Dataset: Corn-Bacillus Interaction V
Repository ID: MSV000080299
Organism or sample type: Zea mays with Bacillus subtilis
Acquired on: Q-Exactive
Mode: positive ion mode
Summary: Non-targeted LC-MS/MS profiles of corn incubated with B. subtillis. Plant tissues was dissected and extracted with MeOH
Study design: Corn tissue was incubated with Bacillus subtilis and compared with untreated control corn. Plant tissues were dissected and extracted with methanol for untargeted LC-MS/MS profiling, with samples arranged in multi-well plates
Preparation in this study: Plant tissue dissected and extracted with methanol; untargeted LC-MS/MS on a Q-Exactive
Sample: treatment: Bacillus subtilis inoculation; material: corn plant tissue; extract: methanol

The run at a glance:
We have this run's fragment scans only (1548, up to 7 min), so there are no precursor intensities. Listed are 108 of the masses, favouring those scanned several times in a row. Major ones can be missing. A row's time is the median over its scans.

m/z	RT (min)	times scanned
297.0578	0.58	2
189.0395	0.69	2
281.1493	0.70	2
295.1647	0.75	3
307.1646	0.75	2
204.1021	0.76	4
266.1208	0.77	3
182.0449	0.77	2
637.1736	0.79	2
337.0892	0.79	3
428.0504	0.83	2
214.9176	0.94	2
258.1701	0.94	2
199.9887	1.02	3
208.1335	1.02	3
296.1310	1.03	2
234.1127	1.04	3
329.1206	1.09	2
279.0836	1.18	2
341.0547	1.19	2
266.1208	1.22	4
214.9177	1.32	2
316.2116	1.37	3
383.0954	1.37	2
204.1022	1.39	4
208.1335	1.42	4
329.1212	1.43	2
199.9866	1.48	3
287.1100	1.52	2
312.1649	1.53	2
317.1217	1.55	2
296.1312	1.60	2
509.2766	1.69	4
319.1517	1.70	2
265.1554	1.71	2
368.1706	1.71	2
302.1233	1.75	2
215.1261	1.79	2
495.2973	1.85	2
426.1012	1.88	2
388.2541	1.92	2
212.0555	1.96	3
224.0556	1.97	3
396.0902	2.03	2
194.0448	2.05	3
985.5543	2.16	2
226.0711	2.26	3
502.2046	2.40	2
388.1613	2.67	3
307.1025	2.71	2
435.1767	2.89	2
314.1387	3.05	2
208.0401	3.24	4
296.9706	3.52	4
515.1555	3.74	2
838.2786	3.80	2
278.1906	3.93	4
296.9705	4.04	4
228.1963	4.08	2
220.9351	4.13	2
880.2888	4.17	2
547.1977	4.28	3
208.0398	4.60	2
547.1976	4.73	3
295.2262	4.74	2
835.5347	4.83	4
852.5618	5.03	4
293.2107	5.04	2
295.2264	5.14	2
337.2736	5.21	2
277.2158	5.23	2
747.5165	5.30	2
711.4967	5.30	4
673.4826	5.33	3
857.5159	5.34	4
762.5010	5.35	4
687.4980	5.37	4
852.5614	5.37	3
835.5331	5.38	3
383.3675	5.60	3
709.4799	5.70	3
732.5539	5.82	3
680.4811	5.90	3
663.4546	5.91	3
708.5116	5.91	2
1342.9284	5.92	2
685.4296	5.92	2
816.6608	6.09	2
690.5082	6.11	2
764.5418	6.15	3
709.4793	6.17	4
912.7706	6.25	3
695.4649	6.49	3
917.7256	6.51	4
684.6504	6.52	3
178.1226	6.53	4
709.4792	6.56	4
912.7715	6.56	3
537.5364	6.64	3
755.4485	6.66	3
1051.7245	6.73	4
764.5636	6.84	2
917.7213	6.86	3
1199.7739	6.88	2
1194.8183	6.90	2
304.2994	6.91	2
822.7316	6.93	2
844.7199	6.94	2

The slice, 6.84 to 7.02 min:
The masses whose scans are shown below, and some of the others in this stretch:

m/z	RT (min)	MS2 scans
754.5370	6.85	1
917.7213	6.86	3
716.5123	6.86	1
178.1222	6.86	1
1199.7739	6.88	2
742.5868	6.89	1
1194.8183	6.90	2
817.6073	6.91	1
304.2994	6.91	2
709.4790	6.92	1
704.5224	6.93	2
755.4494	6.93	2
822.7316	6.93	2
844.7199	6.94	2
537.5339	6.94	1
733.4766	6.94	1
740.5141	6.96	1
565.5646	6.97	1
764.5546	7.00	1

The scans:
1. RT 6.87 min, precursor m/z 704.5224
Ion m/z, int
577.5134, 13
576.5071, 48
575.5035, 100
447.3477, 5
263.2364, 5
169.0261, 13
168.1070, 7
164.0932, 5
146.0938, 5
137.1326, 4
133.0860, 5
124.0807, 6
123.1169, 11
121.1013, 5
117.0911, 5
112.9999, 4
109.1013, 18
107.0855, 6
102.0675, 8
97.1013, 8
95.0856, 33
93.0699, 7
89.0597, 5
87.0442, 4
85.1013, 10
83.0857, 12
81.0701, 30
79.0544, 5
Assigned product ions: 575.5035 C37H67O4+, 169.0261 C4H10O5P+, 109.1013 C8H13+, 95.0856 C7H11+, 83.0857 C6H11+, 81.0701 C6H9+. Tentatively CCCCCC=CCC=CCCCCCCCC(=O)OC(COC(=O)CCCCCCCCCCCCCCC)COP(=O)(O)OC or a related isomer (C38H71O8P, [M+NH4]+).

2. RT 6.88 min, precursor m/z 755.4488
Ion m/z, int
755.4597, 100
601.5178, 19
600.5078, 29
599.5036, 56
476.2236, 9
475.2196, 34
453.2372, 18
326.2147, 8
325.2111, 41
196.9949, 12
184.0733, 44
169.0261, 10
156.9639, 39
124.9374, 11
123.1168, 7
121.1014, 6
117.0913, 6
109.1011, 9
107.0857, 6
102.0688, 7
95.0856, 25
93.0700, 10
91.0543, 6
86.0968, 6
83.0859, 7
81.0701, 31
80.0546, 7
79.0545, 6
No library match. No formula scored well. Fragments with one fitting formula: 123.1168 C9H15+, 109.1011 C8H13+, 95.0856 C7H11+, 93.0700 C7H9+, 81.0701 C6H9+.

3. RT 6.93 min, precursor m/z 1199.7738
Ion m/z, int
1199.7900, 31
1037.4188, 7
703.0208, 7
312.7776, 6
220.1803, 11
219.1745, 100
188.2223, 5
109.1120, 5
Likely Antioxidant 1010, CC(C)(C)c1cc(CCC(=O)OCC(COC(=O)CCc2cc(C(C)(C)C)c(O)c(C(C)(C)C)c2)(COC(=O)CCc2cc(C(C)(C)C)c(O)c(C(C)(C)C)c2)COC(=O)CCc2cc(C(C)(C)C)c(O)c(C(C)(C)C)c2)cc(C(C)(C)C)c1O (C73H108O12, [M+Na]+). A better scan would help confirm this.
Structure candidates for C73H108O12 [M+Na]+, most likely first: Antioxidant 1010, CC(C)(C)c1cc(CCC(=O)OCC(COC(=O)CCc2cc(C(C)(C)C)c(O)c(C(C)(C)C)c2)(COC(=O)CCc2cc(C(C)(C)C)c(O)c(C(C)(C)C)c2)COC(=O)CCc2cc(C(C)(C)C)c(O)c(C(C)(C)C)c2)cc(C(C)(C)C)c1O, p=0.89 | something else, p=0.11

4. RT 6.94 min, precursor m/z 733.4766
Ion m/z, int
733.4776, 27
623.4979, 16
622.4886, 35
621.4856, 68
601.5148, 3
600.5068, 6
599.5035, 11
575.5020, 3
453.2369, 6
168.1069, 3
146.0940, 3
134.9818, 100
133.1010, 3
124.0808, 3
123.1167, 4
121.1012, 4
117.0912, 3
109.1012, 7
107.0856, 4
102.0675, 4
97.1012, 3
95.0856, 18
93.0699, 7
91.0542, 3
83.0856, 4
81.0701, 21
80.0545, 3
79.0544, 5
Tentatively CCCCCC=CCC=CCCCCCCCC(=O)OCC(COP(=O)(O)OC)OC(=O)CCCCCCCC=CCC=CCCCCC or a related isomer (C40H71O8P, [M+Na]+). A better scan would help confirm this.

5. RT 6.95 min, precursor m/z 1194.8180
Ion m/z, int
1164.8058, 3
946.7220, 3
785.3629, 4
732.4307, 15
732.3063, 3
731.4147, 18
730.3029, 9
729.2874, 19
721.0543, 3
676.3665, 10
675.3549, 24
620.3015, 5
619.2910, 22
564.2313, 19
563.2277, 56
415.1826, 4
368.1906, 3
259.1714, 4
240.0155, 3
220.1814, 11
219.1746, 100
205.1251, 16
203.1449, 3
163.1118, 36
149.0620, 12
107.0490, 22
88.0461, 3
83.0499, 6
Elutes with scan 3, and together they fit one molecule, C73H108O12, as [M+Na]+ there and [M+NH4]+ here. Likely Antioxidant 1010, CC(C)(C)c1cc(CCC(=O)OCC(COC(=O)CCc2cc(C(C)(C)C)c(O)c(C(C)(C)C)c2)(COC(=O)CCc2cc(C(C)(C)C)c(O)c(C(C)(C)C)c2)COC(=O)CCc2cc(C(C)(C)C)c(O)c(C(C)(C)C)c2)cc(C(C)(C)C)c1O (C73H108O12, [M+NH4]+).
Structure candidates for C73H108O12 [M+NH4]+, most likely first: Antioxidant 1010, CC(C)(C)c1cc(CCC(=O)OCC(COC(=O)CCc2cc(C(C)(C)C)c(O)c(C(C)(C)C)c2)(COC(=O)CCc2cc(C(C)(C)C)c(O)c(C(C)(C)C)c2)COC(=O)CCc2cc(C(C)(C)C)c(O)c(C(C)(C)C)c2)cc(C(C)(C)C)c1O, p=0.83 | something else, p=0.17

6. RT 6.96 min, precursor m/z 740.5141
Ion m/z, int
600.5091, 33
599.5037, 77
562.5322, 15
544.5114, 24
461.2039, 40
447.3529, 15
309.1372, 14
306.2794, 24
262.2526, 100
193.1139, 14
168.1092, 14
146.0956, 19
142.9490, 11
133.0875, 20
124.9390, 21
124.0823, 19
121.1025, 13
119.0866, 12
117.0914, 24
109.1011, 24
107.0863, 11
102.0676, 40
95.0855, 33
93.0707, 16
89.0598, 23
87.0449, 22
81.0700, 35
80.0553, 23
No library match. No formula scored well. Fragments with one fitting formula: 117.0914 C6H13O2+, 109.1011 C8H13+, 95.0855 C7H11+, 89.0598 C4H9O2+, 81.0700 C6H9+.

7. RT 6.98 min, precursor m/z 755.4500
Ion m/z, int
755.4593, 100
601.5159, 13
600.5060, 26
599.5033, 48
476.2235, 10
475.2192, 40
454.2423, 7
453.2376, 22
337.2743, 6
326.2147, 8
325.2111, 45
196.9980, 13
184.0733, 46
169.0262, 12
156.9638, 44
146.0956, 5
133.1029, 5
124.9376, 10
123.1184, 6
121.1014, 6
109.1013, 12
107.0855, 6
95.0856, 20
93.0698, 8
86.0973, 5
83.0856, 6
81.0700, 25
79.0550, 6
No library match. No formula scored well. Fragments with one fitting formula: 109.1013 C8H13+, 95.0856 C7H11+, 93.0698 C7H9+, 83.0856 C6H11+, 81.0700 C6H9+.

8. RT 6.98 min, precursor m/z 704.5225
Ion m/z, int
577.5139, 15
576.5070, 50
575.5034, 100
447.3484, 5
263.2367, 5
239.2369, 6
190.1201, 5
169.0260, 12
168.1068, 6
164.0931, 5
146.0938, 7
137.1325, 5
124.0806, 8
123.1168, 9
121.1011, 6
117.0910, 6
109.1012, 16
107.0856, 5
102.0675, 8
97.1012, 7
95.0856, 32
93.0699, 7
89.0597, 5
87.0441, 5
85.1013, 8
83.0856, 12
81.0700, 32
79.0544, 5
C38H75NO8P+; most likely C38H71O8P as [M+NH4]+. No structure assigned. Likely class: Glycerophospholipids.

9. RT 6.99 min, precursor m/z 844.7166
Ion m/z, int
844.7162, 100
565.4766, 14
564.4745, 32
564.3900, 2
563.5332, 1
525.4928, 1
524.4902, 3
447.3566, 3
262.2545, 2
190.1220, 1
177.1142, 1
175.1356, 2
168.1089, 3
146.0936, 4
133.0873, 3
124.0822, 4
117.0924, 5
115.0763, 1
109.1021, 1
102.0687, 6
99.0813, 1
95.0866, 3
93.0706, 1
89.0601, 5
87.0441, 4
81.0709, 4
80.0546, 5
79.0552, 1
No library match. No formula scored well. Fragments with one fitting formula: 89.0601 C4H9O2+, 87.0441 C4H7O2+.

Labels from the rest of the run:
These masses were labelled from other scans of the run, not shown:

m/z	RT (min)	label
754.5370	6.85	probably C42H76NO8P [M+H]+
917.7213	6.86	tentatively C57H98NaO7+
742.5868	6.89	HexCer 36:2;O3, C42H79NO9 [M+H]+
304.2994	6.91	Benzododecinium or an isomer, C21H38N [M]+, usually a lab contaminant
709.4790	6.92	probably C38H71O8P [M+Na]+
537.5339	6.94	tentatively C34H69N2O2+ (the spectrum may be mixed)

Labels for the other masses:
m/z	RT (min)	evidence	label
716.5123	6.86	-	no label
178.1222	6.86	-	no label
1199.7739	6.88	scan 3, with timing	probably [M+Na]+ of the molecule that gives 1194.8183 (likely Antioxidant 1010), usually a lab contaminant
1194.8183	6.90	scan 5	likely Antioxidant 1010, C73H108O12 [M+NH4]+, usually a lab contaminant
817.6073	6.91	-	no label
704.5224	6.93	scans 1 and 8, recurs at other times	tentatively CCCCCC=CCC=CCCCCCCCC(=O)OC(COC(=O)CCCCCCCCCCCCCCC)COP(=O)(O)OC or an isomer, C38H71O8P [M+NH4]+ (perhaps background, or a peak's tail)
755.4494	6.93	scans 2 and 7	no label
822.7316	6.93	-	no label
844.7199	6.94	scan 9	no label
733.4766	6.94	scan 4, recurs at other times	tentatively CCCCCC=CCC=CCCCCCCCC(=O)OCC(COP(=O)(O)OC)OC(=O)CCCCCCCC=CCC=CCCCCC or an isomer, C40H71O8P [M+Na]+ (perhaps background, or a peak's tail)
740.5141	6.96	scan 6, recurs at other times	no label (perhaps background, or a peak's tail)
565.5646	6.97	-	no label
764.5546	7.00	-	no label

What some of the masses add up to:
- At 6.90 min, 2 masses probably come from one molecule, likely Antioxidant 1010 (C73H108O12), usually a lab contaminant: 1194.8183 [M+NH4]+ and 1199.7739 [M+Na]+.